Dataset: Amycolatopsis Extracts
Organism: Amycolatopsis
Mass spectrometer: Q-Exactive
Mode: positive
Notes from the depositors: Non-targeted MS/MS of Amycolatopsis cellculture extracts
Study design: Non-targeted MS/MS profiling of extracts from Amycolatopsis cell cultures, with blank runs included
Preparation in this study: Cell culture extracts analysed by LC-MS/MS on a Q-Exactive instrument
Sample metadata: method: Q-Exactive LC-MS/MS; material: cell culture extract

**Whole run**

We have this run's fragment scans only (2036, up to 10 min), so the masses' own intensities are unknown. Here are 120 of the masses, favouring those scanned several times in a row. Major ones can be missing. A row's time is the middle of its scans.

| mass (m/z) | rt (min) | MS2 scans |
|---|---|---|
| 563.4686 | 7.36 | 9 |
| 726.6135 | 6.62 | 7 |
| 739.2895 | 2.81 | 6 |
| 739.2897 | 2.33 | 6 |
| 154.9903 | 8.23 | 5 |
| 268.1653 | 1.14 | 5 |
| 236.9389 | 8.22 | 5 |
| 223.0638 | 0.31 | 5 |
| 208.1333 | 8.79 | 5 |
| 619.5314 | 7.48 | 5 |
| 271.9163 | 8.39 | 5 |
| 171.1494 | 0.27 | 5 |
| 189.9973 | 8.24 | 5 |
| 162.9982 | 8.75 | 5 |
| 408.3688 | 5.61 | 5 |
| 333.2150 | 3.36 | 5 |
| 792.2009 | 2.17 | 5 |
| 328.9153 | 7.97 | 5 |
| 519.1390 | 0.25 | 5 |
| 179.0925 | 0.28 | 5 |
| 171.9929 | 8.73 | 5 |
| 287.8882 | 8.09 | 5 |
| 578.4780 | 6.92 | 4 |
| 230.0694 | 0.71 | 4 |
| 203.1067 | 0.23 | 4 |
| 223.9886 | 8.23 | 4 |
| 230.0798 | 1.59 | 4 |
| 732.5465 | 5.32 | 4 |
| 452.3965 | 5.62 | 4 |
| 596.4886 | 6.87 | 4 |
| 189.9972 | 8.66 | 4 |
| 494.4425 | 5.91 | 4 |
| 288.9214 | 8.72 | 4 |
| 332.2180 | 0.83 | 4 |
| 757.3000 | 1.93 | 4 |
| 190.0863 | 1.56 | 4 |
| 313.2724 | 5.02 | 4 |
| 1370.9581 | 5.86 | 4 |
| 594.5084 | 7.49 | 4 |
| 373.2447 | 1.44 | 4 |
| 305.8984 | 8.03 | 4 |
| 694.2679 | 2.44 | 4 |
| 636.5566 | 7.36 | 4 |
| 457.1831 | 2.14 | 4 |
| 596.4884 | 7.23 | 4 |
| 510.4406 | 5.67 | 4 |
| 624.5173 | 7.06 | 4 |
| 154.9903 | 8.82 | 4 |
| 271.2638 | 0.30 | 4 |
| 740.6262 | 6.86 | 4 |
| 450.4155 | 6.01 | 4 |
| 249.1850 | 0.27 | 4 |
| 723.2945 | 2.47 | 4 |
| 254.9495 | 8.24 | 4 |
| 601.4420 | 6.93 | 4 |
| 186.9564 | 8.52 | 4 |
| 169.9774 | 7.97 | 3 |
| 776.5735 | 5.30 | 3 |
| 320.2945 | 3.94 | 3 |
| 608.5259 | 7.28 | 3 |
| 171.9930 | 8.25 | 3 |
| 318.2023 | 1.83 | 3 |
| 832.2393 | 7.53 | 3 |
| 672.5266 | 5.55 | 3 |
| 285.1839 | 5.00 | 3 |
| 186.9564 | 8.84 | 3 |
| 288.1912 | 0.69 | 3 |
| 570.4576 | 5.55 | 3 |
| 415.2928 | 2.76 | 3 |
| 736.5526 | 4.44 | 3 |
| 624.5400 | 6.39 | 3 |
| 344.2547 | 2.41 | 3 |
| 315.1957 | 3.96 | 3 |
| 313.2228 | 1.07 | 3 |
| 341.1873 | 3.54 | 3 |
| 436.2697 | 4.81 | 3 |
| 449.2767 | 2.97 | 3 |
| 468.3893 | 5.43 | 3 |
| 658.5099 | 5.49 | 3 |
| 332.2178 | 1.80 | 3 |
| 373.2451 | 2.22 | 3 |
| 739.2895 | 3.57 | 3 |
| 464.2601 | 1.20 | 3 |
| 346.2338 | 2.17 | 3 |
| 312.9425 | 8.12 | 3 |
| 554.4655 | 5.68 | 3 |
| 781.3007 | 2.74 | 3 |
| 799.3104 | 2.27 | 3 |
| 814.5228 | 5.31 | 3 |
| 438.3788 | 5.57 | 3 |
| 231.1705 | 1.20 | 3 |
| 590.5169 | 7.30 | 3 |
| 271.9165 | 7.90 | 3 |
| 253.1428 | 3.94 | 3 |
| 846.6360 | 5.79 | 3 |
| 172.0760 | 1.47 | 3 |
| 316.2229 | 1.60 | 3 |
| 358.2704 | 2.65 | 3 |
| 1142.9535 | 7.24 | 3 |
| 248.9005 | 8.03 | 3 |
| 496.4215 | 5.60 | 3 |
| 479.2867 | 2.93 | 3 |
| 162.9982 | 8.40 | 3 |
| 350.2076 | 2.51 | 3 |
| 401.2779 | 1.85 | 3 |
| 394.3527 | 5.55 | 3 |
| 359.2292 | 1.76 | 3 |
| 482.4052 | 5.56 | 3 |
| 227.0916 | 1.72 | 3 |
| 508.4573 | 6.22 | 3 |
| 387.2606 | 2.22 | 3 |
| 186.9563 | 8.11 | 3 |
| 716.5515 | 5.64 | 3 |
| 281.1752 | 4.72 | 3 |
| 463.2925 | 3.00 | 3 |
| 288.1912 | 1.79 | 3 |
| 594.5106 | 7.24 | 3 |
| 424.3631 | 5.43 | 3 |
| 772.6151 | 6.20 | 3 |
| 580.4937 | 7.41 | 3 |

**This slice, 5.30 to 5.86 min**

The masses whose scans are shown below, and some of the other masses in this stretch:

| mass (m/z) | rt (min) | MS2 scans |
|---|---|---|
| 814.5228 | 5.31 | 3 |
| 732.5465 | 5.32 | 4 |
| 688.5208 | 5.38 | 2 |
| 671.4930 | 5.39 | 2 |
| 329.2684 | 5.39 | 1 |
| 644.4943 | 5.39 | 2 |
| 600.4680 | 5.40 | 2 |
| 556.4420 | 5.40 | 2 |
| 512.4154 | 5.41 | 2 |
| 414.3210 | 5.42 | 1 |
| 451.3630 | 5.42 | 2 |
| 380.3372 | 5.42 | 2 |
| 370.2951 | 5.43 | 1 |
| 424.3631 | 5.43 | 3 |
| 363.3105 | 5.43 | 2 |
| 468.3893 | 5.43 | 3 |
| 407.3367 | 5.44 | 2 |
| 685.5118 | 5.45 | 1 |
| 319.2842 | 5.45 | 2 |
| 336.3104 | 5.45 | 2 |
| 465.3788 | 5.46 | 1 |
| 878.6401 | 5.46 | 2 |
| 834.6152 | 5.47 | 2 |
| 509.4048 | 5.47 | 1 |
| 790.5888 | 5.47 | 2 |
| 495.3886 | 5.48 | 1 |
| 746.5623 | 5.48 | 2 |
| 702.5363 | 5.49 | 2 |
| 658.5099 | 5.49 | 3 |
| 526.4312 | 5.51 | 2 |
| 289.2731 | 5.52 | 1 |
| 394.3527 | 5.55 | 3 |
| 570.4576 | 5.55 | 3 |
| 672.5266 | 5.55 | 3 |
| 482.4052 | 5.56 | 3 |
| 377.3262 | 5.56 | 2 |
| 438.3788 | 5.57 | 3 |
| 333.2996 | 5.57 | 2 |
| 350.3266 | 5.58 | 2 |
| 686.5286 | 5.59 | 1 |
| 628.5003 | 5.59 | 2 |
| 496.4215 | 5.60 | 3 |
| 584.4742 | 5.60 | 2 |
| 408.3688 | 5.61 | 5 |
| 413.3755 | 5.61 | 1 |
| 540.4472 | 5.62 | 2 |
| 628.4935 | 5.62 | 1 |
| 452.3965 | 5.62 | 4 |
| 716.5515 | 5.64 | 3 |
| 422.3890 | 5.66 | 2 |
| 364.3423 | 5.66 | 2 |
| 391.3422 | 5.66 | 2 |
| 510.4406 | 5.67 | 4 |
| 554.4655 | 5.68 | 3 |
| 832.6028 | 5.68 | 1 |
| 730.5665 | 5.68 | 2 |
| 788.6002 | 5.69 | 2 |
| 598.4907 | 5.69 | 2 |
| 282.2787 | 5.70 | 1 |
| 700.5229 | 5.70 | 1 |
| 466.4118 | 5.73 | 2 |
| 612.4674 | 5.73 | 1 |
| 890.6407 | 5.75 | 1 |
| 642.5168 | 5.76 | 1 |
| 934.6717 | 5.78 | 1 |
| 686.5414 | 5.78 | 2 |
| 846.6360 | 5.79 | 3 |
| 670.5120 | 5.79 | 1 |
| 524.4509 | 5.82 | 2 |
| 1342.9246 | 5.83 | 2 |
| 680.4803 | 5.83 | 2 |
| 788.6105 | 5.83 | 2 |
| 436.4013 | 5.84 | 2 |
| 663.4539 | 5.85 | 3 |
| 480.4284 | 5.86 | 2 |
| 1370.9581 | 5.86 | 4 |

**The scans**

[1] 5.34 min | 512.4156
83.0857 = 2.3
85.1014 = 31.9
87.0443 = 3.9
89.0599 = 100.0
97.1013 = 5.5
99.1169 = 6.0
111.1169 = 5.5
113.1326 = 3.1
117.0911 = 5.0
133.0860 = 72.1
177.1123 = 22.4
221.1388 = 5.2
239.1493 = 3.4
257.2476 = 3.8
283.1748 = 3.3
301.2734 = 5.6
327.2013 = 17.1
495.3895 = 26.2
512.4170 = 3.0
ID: [M+NH4]+ of C26H54O8; probably Dodecylheptaglycol, CCCCCCCCCCCCOCCOCCOCCOCCOCCOCCOCCO or a near isomer.
Fragment ions: 85.1014 C6H13+; 89.0599 C4H9O2+; 97.1013 C7H13+; 99.1169 C7H15+; 111.1169 C8H15+; 117.0911 C6H13O2+; 133.0860 C6H13O3+; 177.1123 C8H17O4+; 221.1388 C10H21O5+; 327.2013 C14H31O8+; 495.3895 C26H55O8+ (loss of NH3); 512.4170 precursor

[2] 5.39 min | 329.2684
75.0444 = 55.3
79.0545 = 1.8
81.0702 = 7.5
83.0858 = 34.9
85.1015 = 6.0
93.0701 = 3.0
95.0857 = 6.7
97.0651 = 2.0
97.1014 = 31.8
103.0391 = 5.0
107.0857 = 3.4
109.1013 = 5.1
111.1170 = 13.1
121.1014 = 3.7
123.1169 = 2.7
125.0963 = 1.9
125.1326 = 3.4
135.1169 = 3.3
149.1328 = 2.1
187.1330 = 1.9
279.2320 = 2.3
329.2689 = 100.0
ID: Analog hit: 3-hydroxyhexadecanoyl glycine | CCCCCCCCCCCCCC(O)CC(=O)NCC(=O)O | [M+H]+ | delta -0.9952 | +CH -N. 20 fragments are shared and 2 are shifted. That gives C19H36O4 ([M+H]+). Treat the relationship as a lead only.
Fragment ions: 75.0444 C3H7O2+; 79.0545 C6H7+; 81.0702 C6H9+; 83.0858 C6H11+; 85.1015 C6H13+; 93.0701 C7H9+; 95.0857 C7H11+; 97.0651 C6H9O+; 97.1014 C7H13+; 107.0857 C8H11+; 109.1013 C8H13+; 111.1170 C8H15+; 121.1014 C9H13+; 123.1169 C9H15+; 125.1326 C9H17+; 135.1169 C10H15+; 149.1328 C11H17+; 329.2689 precursor

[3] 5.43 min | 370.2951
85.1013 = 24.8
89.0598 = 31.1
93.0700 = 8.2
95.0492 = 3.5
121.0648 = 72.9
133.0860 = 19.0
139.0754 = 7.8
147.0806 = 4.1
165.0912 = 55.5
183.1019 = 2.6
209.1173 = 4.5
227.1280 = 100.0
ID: C21H40NO4+; most likely C21H36O4 as [M+NH4]+. No structure assigned.
Candidates for C21H36O4 [M+NH4]+, with the chance of each: CCCCCCC(C)(C)c1ccc(OCCOCCOCCO)cc1: 29%; something else: 71%
Fragment ions: 85.1013 C6H13+; 93.0700 C7H9+; 121.0648 C8H9O+; 139.0754 C8H11O2+; 147.0806 C10H11O+; 165.0912 C10H13O2+; 227.1280 C12H19O4+

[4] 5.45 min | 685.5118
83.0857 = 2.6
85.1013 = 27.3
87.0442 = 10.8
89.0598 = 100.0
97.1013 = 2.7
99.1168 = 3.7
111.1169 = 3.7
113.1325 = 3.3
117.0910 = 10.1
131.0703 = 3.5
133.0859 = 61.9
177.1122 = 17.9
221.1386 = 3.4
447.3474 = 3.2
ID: C35H73O12+; most likely C35H72O12 as [M+H]+. No structure assigned. Likely class: Organooxygen compounds.
Fragment ions: 85.1013 C6H13+; 87.0442 C4H7O2+; 89.0598 C4H9O2+; 117.0910 C6H13O2+; 133.0859 C6H13O3+; 177.1122 C8H17O4+

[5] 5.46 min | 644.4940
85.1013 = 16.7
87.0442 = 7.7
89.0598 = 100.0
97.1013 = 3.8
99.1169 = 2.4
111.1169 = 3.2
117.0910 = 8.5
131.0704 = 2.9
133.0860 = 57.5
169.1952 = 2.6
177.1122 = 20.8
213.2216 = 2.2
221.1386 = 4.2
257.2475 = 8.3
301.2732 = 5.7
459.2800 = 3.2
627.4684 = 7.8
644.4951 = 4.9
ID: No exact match. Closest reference: Polidocanol, CCCCCCCCCCCCOCCOCCOCCOCCOCCOCCOCCOCCOCCO ([M+NH4]+ 600.4681), shifted by +44.0262 (+C2H4O). 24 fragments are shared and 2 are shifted. That gives C32H66O11 ([M+NH4]+).
Fragment ions: 85.1013 C6H13+; 87.0442 C4H7O2+; 89.0598 C4H9O2+; 97.1013 C7H13+; 99.1169 C7H15+; 111.1169 C8H15+; 117.0910 C6H13O2+; 131.0704 C6H11O3+; 133.0860 C6H13O3+; 169.1952 C12H25+; 177.1122 C8H17O4+; 213.2216 C14H29O+; 221.1386 C10H21O5+; 257.2475 C16H33O2+; 301.2732 C18H37O3+; 459.2800 C20H43O11+; 627.4684 C32H67O11+ (loss of NH3); 644.4951 precursor

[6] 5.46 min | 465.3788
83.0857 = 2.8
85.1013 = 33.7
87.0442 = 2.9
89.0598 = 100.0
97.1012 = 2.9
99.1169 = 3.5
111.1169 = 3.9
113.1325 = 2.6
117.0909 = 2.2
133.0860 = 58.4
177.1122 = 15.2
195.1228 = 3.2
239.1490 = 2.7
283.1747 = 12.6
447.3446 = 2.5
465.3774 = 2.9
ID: C25H53O7+; most likely C25H52O7 as [M+H]+. No structure assigned.
Fragment ions: 85.1013 C6H13+; 283.1747 C12H27O7+; 465.3774 precursor

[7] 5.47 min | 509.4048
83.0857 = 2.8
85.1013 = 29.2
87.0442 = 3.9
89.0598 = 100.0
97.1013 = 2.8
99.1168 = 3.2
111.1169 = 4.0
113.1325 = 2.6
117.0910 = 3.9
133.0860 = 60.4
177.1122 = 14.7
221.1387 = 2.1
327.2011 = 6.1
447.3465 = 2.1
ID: C27H57O8+; most likely C27H56O8 as [M+H]+. No structure assigned. Likely class: Organooxygen compounds.
Candidates for C27H56O8 [M+H]+, with the chance of each: CCCCCCCCCCCCCOCCOCCOCCOCCOCCOCCOCCO: 13%; CC(C)CCCCCCCCCCOCCOCCOCCOCCOCCOCCOCCO: 9%; something else: 78%
Fragment ions: 85.1013 C6H13+; 111.1169 C8H15+; 327.2011 C14H31O8+

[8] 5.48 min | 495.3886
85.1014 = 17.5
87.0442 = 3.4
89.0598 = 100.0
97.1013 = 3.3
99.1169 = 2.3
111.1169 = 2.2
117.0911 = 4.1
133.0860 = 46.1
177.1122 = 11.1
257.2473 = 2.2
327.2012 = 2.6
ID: Elutes with scan 1, and together they fit one molecule, C26H54O8, as [M+NH4]+ there and [M+H]+ here. The ion is then C26H55O8+.
Fragment ions: 85.1014 C6H13+; 87.0442 C4H7O2+; 89.0598 C4H9O2+; 97.1013 C7H13+; 99.1169 C7H15+; 111.1169 C8H15+; 117.0911 C6H13O2+; 133.0860 C6H13O3+; 177.1122 C8H17O4+; 257.2473 C16H33O2+; 327.2012 C14H31O8+

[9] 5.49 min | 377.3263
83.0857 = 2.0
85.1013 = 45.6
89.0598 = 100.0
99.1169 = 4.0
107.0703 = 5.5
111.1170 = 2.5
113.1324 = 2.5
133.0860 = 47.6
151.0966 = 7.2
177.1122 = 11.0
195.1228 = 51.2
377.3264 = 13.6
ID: Composition C21H45O5+; not identified further. Likely class: Organooxygen compounds.
Fragment ions: 85.1013 C6H13+; 99.1169 C7H15+; 107.0703 C4H11O3+; 151.0966 C6H15O4+; 195.1228 C8H19O5+; 377.3264 precursor

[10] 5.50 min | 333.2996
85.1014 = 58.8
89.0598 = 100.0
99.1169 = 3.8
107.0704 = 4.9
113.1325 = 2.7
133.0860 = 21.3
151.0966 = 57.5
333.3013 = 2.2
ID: Composition C19H41O4+; not identified further.
Fragment ions: 85.1014 C6H13+; 107.0704 C4H11O3+; 151.0966 C6H15O4+; 333.3013 precursor

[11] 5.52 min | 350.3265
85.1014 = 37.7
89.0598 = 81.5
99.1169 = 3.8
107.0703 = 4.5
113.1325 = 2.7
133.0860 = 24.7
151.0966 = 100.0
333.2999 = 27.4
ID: [M+NH4]+ of C19H40O4; a weak lead is 2-[2-(2-tridecoxyethoxy)ethoxy]ethanol, CCCCCCCCCCCCCOCCOCCOCCO or something close to it.
Fragment ions: 85.1014 C6H13+; 107.0703 C4H11O3+; 151.0966 C6H15O4+; 333.2999 C19H41O4+ (loss of NH3)

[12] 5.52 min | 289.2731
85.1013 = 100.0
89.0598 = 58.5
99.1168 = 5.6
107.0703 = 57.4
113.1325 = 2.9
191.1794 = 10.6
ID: C17H37O3+; most likely C17H36O3 as [M+H]+. No structure assigned.
Candidates for C17H36O3 [M+H]+, with the chance of each: 2-(2-tridecoxyethoxy)ethanol, CCCCCCCCCCCCCOCCOCCO: 10%; something else: 90%
Fragment ions: 85.1013 C6H13+; 99.1168 C7H15+; 107.0703 C4H11O3+; 191.1794 C14H23+

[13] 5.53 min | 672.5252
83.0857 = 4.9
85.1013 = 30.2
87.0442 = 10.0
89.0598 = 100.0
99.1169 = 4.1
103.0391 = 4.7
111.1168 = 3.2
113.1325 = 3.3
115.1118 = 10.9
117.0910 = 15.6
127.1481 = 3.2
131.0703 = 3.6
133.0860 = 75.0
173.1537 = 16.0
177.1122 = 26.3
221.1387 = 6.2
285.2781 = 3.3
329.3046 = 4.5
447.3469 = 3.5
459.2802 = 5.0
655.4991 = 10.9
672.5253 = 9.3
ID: C34H74NO11+; most likely C34H70O11 as [M+NH4]+. No structure assigned. Likely class: Organooxygen compounds.
Candidates for C34H70O11 [M+NH4]+, with the chance of each: CCCCCCCCCCCCCCOCCOCCOCCOCCOCCOCCOCCOCCOCCOCCO: 50%; something else: 50%
Fragment ions: 83.0857 C6H11+; 85.1013 C6H13+; 87.0442 C4H7O2+; 89.0598 C4H9O2+; 99.1169 C7H15+; 103.0391 C4H7O3+; 115.1118 C7H15O+; 117.0910 C6H13O2+; 133.0860 C6H13O3+; 173.1537 C10H21O2+; 177.1122 C8H17O4+; 221.1387 C10H21O5+; 329.3046 C20H41O3+; 459.2802 C20H43O11+; 655.4991 C34H71O11+ (loss of NH3); 672.5253 precursor

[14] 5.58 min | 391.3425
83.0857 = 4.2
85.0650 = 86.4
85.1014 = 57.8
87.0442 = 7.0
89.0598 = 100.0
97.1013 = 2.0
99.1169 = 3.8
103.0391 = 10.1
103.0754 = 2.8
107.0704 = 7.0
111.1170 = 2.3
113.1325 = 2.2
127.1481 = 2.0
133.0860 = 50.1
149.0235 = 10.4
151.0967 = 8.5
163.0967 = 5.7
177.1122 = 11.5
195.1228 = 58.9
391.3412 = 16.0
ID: Composition C22H47O5+; not identified further.
Fragment ions: 83.0857 C6H11+; 85.0650 C5H9O+; 85.1014 C6H13+; 87.0442 C4H7O2+; 103.0391 C4H7O3+; 107.0704 C4H11O3+; 151.0967 C6H15O4+; 163.0967 C7H15O4+; 195.1228 C8H19O5+; 391.3412 precursor

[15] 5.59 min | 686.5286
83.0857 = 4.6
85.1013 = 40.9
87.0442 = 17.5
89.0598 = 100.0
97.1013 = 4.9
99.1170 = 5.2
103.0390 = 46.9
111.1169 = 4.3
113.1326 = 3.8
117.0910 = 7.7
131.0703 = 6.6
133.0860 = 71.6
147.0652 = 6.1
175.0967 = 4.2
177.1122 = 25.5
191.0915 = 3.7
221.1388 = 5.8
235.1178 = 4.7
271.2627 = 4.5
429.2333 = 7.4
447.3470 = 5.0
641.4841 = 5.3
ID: Low-mass fragments fit 103.0390 C4H7O3+, 99.1170 C7H15+, 89.0598 C4H9O2+, 87.0442 C4H7O2+, 85.1013 C6H13+.

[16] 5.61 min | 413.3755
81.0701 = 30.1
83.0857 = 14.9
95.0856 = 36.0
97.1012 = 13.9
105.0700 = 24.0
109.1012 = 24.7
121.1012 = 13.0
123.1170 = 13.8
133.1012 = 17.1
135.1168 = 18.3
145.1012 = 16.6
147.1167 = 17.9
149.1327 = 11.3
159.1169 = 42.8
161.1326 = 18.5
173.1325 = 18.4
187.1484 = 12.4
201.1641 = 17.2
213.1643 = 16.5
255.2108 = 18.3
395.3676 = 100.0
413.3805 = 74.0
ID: Level 3: related to the [M+H-H2O]+ ion of 7alpha-Hydroxycholesterol, CC(C)CCCC(C)C1CCC2C3C(O)C=C4CC(O)CCC4(C)C3CCC12C, with +C2H4 (+28.0313 Da). 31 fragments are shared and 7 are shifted. That gives C29H49O+.
Fragment ions: 81.0701 C6H9+; 83.0857 C6H11+; 95.0856 C7H11+; 97.1012 C7H13+; 105.0700 C8H9+; 109.1012 C8H13+; 121.1012 C9H13+; 123.1170 C9H15+; 133.1012 C10H13+; 135.1168 C10H15+; 145.1012 C11H13+; 147.1167 C11H15+; 149.1327 C11H17+; 159.1169 C12H15+; 161.1326 C12H17+; 173.1325 C13H17+; 187.1484 C14H19+; 201.1641 C15H21+; 213.1643 C16H21+; 255.2108 C19H27+; 395.3676 C29H47+ (loss of H2O); 413.3805 precursor

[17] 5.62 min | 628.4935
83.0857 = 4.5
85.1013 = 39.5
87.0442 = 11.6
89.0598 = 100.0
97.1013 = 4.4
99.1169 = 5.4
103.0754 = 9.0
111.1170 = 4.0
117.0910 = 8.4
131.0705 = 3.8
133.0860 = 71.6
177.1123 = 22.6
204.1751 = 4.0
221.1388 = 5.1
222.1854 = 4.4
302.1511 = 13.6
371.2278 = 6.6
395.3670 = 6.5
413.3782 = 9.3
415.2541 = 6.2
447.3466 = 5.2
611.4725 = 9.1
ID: Low-mass fragments fit 99.1169 C7H15+, 89.0598 C4H9O2+, 87.0442 C4H7O2+, 85.1013 C6H13+.

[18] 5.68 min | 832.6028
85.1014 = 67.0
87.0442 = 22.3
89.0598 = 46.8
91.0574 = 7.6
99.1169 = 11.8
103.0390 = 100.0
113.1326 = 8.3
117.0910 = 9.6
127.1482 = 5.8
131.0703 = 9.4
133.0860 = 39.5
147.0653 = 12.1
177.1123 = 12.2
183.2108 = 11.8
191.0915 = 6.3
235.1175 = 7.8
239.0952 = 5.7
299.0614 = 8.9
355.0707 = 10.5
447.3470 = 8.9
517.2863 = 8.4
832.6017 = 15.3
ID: C41H86NO15+; most likely C41H82O15 as [M+NH4]+. No structure assigned.
Fragment ions: 85.1014 C6H13+; 87.0442 C4H7O2+; 89.0598 C4H9O2+; 99.1169 C7H15+; 103.0390 C4H7O3+; 113.1326 C8H17+; 117.0910 C6H13O2+; 127.1482 C9H19+; 131.0703 C6H11O3+; 133.0860 C6H13O3+; 147.0653 C6H11O4+; 177.1123 C8H17O4+; 183.2108 C13H27+; 191.0915 C8H15O5+; 235.1175 C10H19O6+; 299.0614 C9H15O11+; 447.3470 C28H47O4+; 517.2863 C22H45O13+; 832.6017 precursor

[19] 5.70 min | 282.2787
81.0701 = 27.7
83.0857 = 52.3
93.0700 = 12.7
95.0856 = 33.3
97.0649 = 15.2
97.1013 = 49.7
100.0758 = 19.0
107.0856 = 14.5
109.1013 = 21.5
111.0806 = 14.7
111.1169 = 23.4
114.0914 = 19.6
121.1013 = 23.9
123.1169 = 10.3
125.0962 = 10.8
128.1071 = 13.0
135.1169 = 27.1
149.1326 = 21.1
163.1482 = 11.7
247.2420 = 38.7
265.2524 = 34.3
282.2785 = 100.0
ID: A weak lead: FA 18:1 amide, C18H35NO, [M+H]+.
Fragment ions: 81.0701 C6H9+; 83.0857 C6H11+; 93.0700 C7H9+; 95.0856 C7H11+; 97.0649 C6H9O+; 97.1013 C7H13+; 100.0758 C5H10NO+; 107.0856 C8H11+; 109.1013 C8H13+; 111.0806 C7H11O+; 111.1169 C8H15+; 114.0914 C6H12NO+; 121.1013 C9H13+; 123.1169 C9H15+; 125.0962 C8H13O+; 128.1071 C7H14NO+; 135.1169 C10H15+; 149.1326 C11H17+; 247.2420 C18H31+ (loss of H2O + NH3); 265.2524 C18H33O+ (loss of NH3); 282.2785 precursor

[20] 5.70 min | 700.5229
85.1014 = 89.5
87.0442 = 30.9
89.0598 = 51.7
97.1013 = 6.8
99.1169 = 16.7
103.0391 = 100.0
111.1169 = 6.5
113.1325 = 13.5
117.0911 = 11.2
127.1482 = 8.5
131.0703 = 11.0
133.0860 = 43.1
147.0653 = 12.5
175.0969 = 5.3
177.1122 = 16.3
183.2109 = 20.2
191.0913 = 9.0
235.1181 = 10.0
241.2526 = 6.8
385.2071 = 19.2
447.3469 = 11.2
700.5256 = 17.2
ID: C35H74NO12+; most likely C35H70O12 as [M+NH4]+. No structure assigned.
Candidates for C35H70O12 [M+NH4]+, with the chance of each: CCCCCCCCCCCCCOCC(C)OCC(C)OCCOCCOCCOCCOCCOCCOCCOCC(=O)O (in silico): 12%; something else: 88%
Fragment ions: 85.1014 C6H13+; 87.0442 C4H7O2+; 89.0598 C4H9O2+; 97.1013 C7H13+; 99.1169 C7H15+; 103.0391 C4H7O3+; 111.1169 C8H15+; 113.1325 C8H17+; 117.0911 C6H13O2+; 127.1482 C9H19+; 131.0703 C6H11O3+; 133.0860 C6H13O3+; 147.0653 C6H11O4+; 175.0969 C8H15O4+; 177.1122 C8H17O4+; 183.2109 C13H27+; 191.0913 C8H15O5+; 235.1181 C10H19O6+; 241.2526 C16H33O+; 385.2071 C16H33O10+; 700.5256 precursor

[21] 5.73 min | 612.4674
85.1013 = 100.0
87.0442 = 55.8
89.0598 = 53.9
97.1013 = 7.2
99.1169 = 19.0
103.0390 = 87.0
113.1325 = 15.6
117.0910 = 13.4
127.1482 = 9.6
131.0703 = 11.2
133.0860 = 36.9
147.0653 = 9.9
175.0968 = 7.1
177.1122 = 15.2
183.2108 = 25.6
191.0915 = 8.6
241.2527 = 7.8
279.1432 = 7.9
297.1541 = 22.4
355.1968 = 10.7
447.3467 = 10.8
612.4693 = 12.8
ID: C31H66NO10+; most likely C31H62O10 as [M+NH4]+. No structure assigned.
Fragment ions: 85.1013 C6H13+; 87.0442 C4H7O2+; 89.0598 C4H9O2+; 97.1013 C7H13+; 99.1169 C7H15+; 103.0390 C4H7O3+; 113.1325 C8H17+; 117.0910 C6H13O2+; 127.1482 C9H19+; 131.0703 C6H11O3+; 133.0860 C6H13O3+; 147.0653 C6H11O4+; 175.0968 C8H15O4+; 177.1122 C8H17O4+; 183.2108 C13H27+; 191.0915 C8H15O5+; 241.2527 C16H33O+; 279.1432 C12H23O7+; 297.1541 C12H25O8+; 355.1968 C15H31O9+; 612.4693 precursor

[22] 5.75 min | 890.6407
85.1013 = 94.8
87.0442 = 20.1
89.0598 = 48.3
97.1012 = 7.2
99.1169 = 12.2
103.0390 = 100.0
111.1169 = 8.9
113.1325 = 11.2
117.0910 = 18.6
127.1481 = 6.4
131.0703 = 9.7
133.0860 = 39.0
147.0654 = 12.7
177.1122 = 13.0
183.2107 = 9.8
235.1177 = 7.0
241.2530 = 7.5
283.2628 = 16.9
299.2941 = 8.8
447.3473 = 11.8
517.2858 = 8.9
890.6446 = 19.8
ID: C44H92NO16+; most likely C44H88O16 as [M+NH4]+. No structure assigned. Likely class: Carboxylic acids and derivatives.
Candidates for C44H88O16 [M+NH4]+, with the chance of each: CCCCCCCCCCCCCCCCOCCOCCOCCOCCOCCOCCOCCOCCOCCOCCOCCOCCOCCOCC(=O)O (in silico): 13%; something else: 87%
Fragment ions: 85.1013 C6H13+; 87.0442 C4H7O2+; 89.0598 C4H9O2+; 97.1012 C7H13+; 99.1169 C7H15+; 103.0390 C4H7O3+; 111.1169 C8H15+; 113.1325 C8H17+; 117.0910 C6H13O2+; 127.1481 C9H19+; 131.0703 C6H11O3+; 133.0860 C6H13O3+; 147.0654 C6H11O4+; 177.1122 C8H17O4+; 183.2107 C13H27+; 235.1177 C10H19O6+; 241.2530 C16H33O+; 283.2628 C18H35O2+; 299.2941 C19H39O2+; 447.3473 C28H47O4+; 517.2858 C22H45O13+; 890.6446 precursor

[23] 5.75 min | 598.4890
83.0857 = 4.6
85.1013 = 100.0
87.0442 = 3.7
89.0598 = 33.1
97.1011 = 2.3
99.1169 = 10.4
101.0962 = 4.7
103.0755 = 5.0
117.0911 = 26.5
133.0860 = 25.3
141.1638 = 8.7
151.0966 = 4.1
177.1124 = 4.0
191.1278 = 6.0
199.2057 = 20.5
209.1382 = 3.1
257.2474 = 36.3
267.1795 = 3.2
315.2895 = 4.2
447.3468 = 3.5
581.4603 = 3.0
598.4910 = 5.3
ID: C31H68NO9+; most likely C31H64O9 as [M+NH4]+. No structure assigned.
Candidates for C31H64O9 [M+NH4]+, with the chance of each: CCCCCCCCCCOCC(C)OCC(C)OCC(C)OCC(C)OCC(C)OCCOCCOCCO (in silico): 22%; something else: 78%
Fragment ions: 83.0857 C6H11+; 85.1013 C6H13+; 99.1169 C7H15+; 101.0962 C6H13O+; 103.0755 C5H11O2+; 117.0911 C6H13O2+; 141.1638 C10H21+; 151.0966 C6H15O4+; 191.1278 C9H19O4+; 199.2057 C13H27O+; 257.2474 C16H33O2+; 315.2895 C19H39O3+; 598.4910 precursor

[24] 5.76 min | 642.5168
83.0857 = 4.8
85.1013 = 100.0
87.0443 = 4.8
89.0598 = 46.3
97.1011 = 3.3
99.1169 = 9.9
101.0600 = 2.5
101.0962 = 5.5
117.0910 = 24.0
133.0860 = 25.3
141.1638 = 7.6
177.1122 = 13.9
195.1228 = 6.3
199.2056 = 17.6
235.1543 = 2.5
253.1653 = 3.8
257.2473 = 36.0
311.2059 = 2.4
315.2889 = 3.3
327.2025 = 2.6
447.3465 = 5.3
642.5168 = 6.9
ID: C33H72NO10+; most likely C33H68O10 as [M+NH4]+. No structure assigned.
Candidates for C33H68O10 [M+NH4]+, with the chance of each: CCCCCCCCCCOCC(C)OCC(C)OCC(C)OCC(C)OCC(C)OCCOCCOCCOCCO (in silico): 19%; something else: 81%
Fragment ions: 83.0857 C6H11+; 85.1013 C6H13+; 87.0443 C4H7O2+; 89.0598 C4H9O2+; 99.1169 C7H15+; 101.0962 C6H13O+; 117.0910 C6H13O2+; 133.0860 C6H13O3+; 141.1638 C10H21+; 177.1122 C8H17O4+; 195.1228 C8H19O5+; 199.2056 C13H27O+; 257.2473 C16H33O2+; 642.5168 precursor

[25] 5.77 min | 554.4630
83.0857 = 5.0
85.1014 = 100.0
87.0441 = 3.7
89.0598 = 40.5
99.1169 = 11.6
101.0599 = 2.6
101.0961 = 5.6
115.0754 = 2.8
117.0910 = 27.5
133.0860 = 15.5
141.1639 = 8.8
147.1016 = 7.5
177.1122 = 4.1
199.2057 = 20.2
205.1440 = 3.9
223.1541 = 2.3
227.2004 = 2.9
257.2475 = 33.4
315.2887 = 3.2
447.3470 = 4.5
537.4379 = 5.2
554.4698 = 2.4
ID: C29H64NO8+; most likely C29H60O8 as [M+NH4]+. No structure assigned. Likely class: Organooxygen compounds.
Candidates for C29H60O8 [M+NH4]+, with the chance of each: CCCCCCCCCCOCC(C)OCC(C)OCC(C)OCC(C)OCC(C)OCCOCCO (in silico): 22%; something else: 78%
Fragment ions: 83.0857 C6H11+; 85.1014 C6H13+; 99.1169 C7H15+; 101.0961 C6H13O+; 117.0910 C6H13O2+; 141.1639 C10H21+; 147.1016 C7H15O3+; 199.2057 C13H27O+; 257.2475 C16H33O2+; 537.4379 C29H61O8+ (loss of NH3)

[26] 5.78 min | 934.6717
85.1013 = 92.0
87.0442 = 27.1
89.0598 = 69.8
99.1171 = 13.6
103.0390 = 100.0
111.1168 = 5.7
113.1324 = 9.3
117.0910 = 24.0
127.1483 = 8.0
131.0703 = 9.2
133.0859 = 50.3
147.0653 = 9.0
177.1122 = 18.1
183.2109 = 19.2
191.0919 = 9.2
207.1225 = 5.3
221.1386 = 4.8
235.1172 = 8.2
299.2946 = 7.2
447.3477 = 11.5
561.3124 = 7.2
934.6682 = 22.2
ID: Low-mass fragments fit 127.1483 C9H19+, 113.1324 C8H17+, 111.1168 C8H15+, 103.0390 C4H7O3+, 99.1171 C7H15+, 89.0598 C4H9O2+, 87.0442 C4H7O2+, 85.1013 C6H13+.

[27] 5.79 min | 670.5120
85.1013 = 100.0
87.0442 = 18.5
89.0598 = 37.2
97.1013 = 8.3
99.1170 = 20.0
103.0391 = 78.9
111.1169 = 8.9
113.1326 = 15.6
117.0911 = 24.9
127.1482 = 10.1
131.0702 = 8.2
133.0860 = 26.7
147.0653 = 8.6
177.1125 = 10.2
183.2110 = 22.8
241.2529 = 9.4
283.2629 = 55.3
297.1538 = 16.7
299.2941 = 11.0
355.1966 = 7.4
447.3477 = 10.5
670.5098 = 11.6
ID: C34H72NO11+; most likely C34H68O11 as [M+NH4]+. No structure assigned. Likely class: Carboxylic acids and derivatives.
Candidates for C34H68O11 [M+NH4]+, with the chance of each: CCCCCCCCCCCCCOCC(C)OCC(C)OCC(C)OCCOCCOCCOCCOCCOCC(=O)O (in silico): 15%; something else: 85%
Fragment ions: 85.1013 C6H13+; 87.0442 C4H7O2+; 89.0598 C4H9O2+; 97.1013 C7H13+; 99.1170 C7H15+; 103.0391 C4H7O3+; 111.1169 C8H15+; 113.1326 C8H17+; 117.0911 C6H13O2+; 127.1482 C9H19+; 131.0702 C6H11O3+; 133.0860 C6H13O3+; 147.0653 C6H11O4+; 177.1125 C8H17O4+; 183.2110 C13H27+; 241.2529 C16H33O+; 283.2629 C18H35O2+; 297.1538 C12H25O8+; 299.2941 C19H39O2+; 355.1966 C15H31O9+; 670.5098 precursor

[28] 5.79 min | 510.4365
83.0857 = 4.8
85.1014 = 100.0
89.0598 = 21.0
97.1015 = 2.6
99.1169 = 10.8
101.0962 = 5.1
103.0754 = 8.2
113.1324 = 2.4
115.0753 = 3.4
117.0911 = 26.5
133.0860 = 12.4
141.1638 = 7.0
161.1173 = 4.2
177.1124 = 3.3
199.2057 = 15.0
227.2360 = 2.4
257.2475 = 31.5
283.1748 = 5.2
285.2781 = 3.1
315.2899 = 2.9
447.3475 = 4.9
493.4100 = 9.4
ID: C27H60NO7+; most likely C27H56O7 as [M+NH4]+. No structure assigned.
Candidates for C27H56O7 [M+NH4]+, with the chance of each: CCCCCCCCCCOCC(C)OCC(C)OCC(C)OCC(C)OCC(C)OCCO (in silico): 16%; CCCCCCCCCCOCC(C)OCC(C)OCC(C)OCC(C)OCCOCCOC (in silico): 3%; something else: 81%
Fragment ions: 83.0857 C6H11+; 85.1014 C6H13+; 99.1169 C7H15+; 101.0962 C6H13O+; 103.0754 C5H11O2+; 117.0911 C6H13O2+; 141.1638 C10H21+; 161.1173 C8H17O3+; 199.2057 C13H27O+; 257.2475 C16H33O2+; 283.1748 C12H27O7+; 493.4100 C27H57O7+ (loss of NH3)

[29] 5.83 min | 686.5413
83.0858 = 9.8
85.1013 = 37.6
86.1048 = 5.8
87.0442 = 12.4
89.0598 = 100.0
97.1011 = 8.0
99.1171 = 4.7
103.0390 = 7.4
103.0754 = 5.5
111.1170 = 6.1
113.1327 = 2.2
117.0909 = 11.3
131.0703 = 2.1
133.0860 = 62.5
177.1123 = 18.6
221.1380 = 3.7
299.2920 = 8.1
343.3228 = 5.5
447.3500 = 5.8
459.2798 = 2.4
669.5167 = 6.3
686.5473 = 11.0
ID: [M+NH4]+ of C35H72O11; a weak lead is CCCCCCCCCCCCCCCOCCOCCOCCOCCOCCOCCOCCOCCOCCOCCO or something close to it.
Fragment ions: 83.0858 C6H11+; 85.1013 C6H13+; 87.0442 C4H7O2+; 89.0598 C4H9O2+; 97.1011 C7H13+; 99.1171 C7H15+; 103.0390 C4H7O3+; 103.0754 C5H11O2+; 111.1170 C8H15+; 117.0909 C6H13O2+; 133.0860 C6H13O3+; 177.1123 C8H17O4+; 343.3228 C21H43O3+; 669.5167 C35H73O11+ (loss of NH3); 686.5473 precursor

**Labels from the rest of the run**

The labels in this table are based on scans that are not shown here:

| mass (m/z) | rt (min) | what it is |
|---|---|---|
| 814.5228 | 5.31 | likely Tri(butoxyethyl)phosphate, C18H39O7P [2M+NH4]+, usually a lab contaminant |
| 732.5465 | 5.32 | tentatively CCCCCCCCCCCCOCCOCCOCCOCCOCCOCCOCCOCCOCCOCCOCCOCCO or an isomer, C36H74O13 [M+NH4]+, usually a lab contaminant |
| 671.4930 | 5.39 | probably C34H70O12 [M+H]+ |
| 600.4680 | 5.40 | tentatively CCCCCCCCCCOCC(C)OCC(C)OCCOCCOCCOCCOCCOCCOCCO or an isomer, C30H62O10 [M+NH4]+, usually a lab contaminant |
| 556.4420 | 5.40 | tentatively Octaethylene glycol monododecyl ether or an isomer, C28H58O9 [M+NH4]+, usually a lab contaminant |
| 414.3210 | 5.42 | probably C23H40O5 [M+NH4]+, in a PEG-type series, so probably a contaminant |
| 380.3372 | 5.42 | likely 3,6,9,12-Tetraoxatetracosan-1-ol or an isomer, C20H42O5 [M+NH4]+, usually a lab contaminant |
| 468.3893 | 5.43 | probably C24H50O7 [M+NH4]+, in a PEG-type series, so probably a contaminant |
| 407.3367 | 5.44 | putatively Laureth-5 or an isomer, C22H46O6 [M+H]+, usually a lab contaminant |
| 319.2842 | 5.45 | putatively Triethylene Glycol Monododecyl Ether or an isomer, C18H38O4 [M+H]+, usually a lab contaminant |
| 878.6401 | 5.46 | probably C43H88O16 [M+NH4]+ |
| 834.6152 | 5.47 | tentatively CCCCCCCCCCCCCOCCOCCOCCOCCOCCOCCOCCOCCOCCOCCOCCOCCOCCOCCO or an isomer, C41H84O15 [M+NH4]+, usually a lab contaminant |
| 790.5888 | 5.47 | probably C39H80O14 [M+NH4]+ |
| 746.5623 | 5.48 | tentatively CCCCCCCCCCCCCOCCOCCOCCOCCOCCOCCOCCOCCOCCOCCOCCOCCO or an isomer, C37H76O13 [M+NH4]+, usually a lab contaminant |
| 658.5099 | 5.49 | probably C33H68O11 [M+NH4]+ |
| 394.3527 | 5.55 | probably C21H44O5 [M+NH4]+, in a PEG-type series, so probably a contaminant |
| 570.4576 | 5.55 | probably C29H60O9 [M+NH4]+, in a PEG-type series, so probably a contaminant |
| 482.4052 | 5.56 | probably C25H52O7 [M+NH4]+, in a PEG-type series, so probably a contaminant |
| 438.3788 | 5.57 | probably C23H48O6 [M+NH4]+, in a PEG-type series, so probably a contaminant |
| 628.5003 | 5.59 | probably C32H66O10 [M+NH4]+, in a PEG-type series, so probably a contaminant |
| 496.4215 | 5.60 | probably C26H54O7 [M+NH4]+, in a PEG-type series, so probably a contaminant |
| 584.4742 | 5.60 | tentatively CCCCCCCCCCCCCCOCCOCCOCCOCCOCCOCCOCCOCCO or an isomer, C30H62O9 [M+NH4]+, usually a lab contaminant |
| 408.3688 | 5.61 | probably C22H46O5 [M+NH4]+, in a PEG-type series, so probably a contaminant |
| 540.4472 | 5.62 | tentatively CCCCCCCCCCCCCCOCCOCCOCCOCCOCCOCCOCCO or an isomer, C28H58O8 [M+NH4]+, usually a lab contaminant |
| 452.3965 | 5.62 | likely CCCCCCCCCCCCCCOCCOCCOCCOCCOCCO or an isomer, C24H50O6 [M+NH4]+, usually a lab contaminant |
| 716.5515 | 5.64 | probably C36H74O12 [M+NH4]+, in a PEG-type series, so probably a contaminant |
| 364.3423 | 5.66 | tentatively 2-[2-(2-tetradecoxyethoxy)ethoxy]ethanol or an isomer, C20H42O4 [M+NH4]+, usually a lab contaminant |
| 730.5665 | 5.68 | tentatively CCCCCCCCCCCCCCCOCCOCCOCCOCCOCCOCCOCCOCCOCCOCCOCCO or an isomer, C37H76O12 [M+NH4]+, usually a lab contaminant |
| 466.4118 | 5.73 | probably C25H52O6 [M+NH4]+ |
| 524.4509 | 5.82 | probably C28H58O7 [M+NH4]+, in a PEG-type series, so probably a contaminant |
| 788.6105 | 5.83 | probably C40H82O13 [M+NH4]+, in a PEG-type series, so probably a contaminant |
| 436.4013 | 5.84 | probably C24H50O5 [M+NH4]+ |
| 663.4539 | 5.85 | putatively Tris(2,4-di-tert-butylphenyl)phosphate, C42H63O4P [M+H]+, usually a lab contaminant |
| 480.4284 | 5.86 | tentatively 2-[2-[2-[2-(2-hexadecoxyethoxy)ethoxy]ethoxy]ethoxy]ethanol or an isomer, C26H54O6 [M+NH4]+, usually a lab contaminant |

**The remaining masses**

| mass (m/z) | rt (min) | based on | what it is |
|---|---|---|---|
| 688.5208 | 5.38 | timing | probably [M+NH4]+ of the molecule that gives 671.4930 (C34H70O12) |
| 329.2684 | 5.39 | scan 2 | probably C19H36O4 [M+H]+ |
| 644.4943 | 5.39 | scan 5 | probably C32H66O11 [M+NH4]+, in a PEG-type series, so probably a contaminant |
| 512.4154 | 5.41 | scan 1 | likely Dodecylheptaglycol or an isomer, C26H54O8 [M+NH4]+, usually a lab contaminant |
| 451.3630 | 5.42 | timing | probably [M+H]+ of the molecule that gives 468.3893 (C24H50O7), in a PEG-type series, so probably a contaminant |
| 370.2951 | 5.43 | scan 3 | probably C21H36O4 [M+NH4]+, in a PEG-type series, so probably a contaminant |
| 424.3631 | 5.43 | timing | probably [M+NH4]+ of the molecule that gives 407.3367 (putatively Laureth-5 or an isomer), usually a lab contaminant |
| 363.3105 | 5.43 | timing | probably [M+H]+ of the molecule that gives 380.3372 (likely 3,6,9,12-Tetraoxatetracosan-1-ol or an isomer), usually a lab contaminant |
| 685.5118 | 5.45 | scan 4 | probably C35H72O12 [M+H]+ |
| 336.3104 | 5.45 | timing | probably [M+NH4]+ of the molecule that gives 319.2842 (putatively Triethylene Glycol Monododecyl Ether or an isomer), usually a lab contaminant |
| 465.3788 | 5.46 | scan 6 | probably C25H52O7 [M+H]+, in a PEG-type series, so probably a contaminant |
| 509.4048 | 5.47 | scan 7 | probably C27H56O8 [M+H]+, in a PEG-type series, so probably a contaminant |
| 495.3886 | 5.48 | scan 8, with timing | probably [M+H]+ of the molecule that gives 512.4154 (likely Dodecylheptaglycol or an isomer), usually a lab contaminant |
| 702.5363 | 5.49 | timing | probably [M+NH4]+ of the molecule that gives 685.5118 (C35H72O12) |
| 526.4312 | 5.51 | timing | probably [M+NH4]+ of the molecule that gives 509.4048 (C27H56O8), in a PEG-type series, so probably a contaminant |
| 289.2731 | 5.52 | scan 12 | probably C17H36O3 [M+H]+, in a PEG-type series, so probably a contaminant |
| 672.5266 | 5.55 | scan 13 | probably C34H70O11 [M+NH4]+, in a PEG-type series, so probably a contaminant |
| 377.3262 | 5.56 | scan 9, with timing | probably [M+H]+ of the molecule that gives 394.3527 (C21H44O5), in a PEG-type series, so probably a contaminant |
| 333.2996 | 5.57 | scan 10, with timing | probably [M+H]+ of the molecule that gives 350.3266 (tentatively 2-[2-(2-tridecoxyethoxy)ethoxy]ethanol or an isomer), usually a lab contaminant |
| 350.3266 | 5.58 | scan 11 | tentatively 2-[2-(2-tridecoxyethoxy)ethoxy]ethanol or an isomer, C19H40O4 [M+NH4]+, usually a lab contaminant |
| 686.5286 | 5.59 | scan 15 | no label |
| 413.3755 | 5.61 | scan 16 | C29H49O+ |
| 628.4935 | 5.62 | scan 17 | no label |
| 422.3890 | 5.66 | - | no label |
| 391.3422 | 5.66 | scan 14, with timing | probably [M+H]+ of the molecule that gives 408.3688 (C22H46O5), in a PEG-type series, so probably a contaminant |
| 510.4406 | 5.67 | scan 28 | probably C27H56O7 [M+NH4]+, in a PEG-type series, so probably a contaminant |
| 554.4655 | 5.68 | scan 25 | probably C29H60O8 [M+NH4]+, in a PEG-type series, so probably a contaminant |
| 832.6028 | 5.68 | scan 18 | probably C41H82O15 [M+NH4]+ |
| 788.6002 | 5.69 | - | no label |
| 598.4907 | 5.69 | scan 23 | probably C31H64O9 [M+NH4]+, in a PEG-type series, so probably a contaminant |
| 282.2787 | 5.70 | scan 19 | tentatively FA 18:1 amide, C18H35NO [M+H]+, usually a lab contaminant |
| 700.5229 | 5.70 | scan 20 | probably C35H70O12 [M+NH4]+ |
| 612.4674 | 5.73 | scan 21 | probably C31H62O10 [M+NH4]+ |
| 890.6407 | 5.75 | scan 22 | probably C44H88O16 [M+NH4]+ |
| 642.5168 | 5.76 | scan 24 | probably C33H68O10 [M+NH4]+, in a PEG-type series, so probably a contaminant |
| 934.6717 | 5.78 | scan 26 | no label |
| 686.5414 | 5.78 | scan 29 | tentatively CCCCCCCCCCCCCCCOCCOCCOCCOCCOCCOCCOCCOCCOCCOCCO or an isomer, C35H72O11 [M+NH4]+, usually a lab contaminant |
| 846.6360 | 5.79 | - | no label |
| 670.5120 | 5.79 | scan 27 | probably C34H68O11 [M+NH4]+ |
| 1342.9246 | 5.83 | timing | probably [2M+NH4]+ of the molecule that gives 663.4539 (putatively Tris(2,4-di-tert-butylphenyl)phosphate), usually a lab contaminant |
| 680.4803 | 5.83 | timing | probably [M+NH4]+ of the molecule that gives 663.4539 (putatively Tris(2,4-di-tert-butylphenyl)phosphate), usually a lab contaminant |
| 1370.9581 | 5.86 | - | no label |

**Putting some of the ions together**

- At 5.39 min, 2 masses probably come from one molecule, C34H70O12: 671.4930 [M+H]+ and 688.5208 [M+NH4]+.
- At 5.41 min, 2 masses probably come from one molecule, likely Dodecylheptaglycol or an isomer (C26H54O8), usually a lab contaminant: 512.4154 [M+NH4]+ and 495.3886 [M+H]+.
- At 5.42 min, 2 masses probably come from one molecule, likely 3,6,9,12-Tetraoxatetracosan-1-ol or an isomer (C20H42O5), usually a lab contaminant: 380.3372 [M+NH4]+ and 363.3105 [M+H]+.
- At 5.43 min, 2 masses probably come from one molecule, C24H50O7, in a PEG-type series, so probably a contaminant: 468.3893 [M+NH4]+ and 451.3630 [M+H]+.
- At 5.44 min, 2 masses probably come from one molecule, putatively Laureth-5 or an isomer (C22H46O6), usually a lab contaminant: 407.3367 [M+H]+ and 424.3631 [M+NH4]+.
- At 5.45 min, 2 masses probably come from one molecule, C35H72O12: 685.5118 [M+H]+ and 702.5363 [M+NH4]+.
- At 5.45 min, 2 masses probably come from one molecule, putatively Triethylene Glycol Monododecyl Ether or an isomer (C18H38O4), usually a lab contaminant: 319.2842 [M+H]+ and 336.3104 [M+NH4]+.
- At 5.47 min, 2 masses probably come from one molecule, C27H56O8, in a PEG-type series, so probably a contaminant: 509.4048 [M+H]+ and 526.4312 [M+NH4]+.
- At 5.55 min, 2 masses probably come from one molecule, C21H44O5, in a PEG-type series, so probably a contaminant: 394.3527 [M+NH4]+ and 377.3262 [M+H]+.
- At 5.58 min, 2 masses probably come from one molecule, tentatively 2-[2-(2-tridecoxyethoxy)ethoxy]ethanol or an isomer (C19H40O4), usually a lab contaminant: 350.3266 [M+NH4]+ and 333.2996 [M+H]+.
- At 5.61 min, 2 masses probably come from one molecule, C22H46O5, in a PEG-type series, so probably a contaminant: 408.3688 [M+NH4]+ and 391.3422 [M+H]+.
- At 5.85 min, 3 masses probably come from one molecule, putatively Tris(2,4-di-tert-butylphenyl)phosphate (C42H63O4P), usually a lab contaminant: 663.4539 [M+H]+, 680.4803 [M+NH4]+ and 1342.9246 [2M+NH4]+.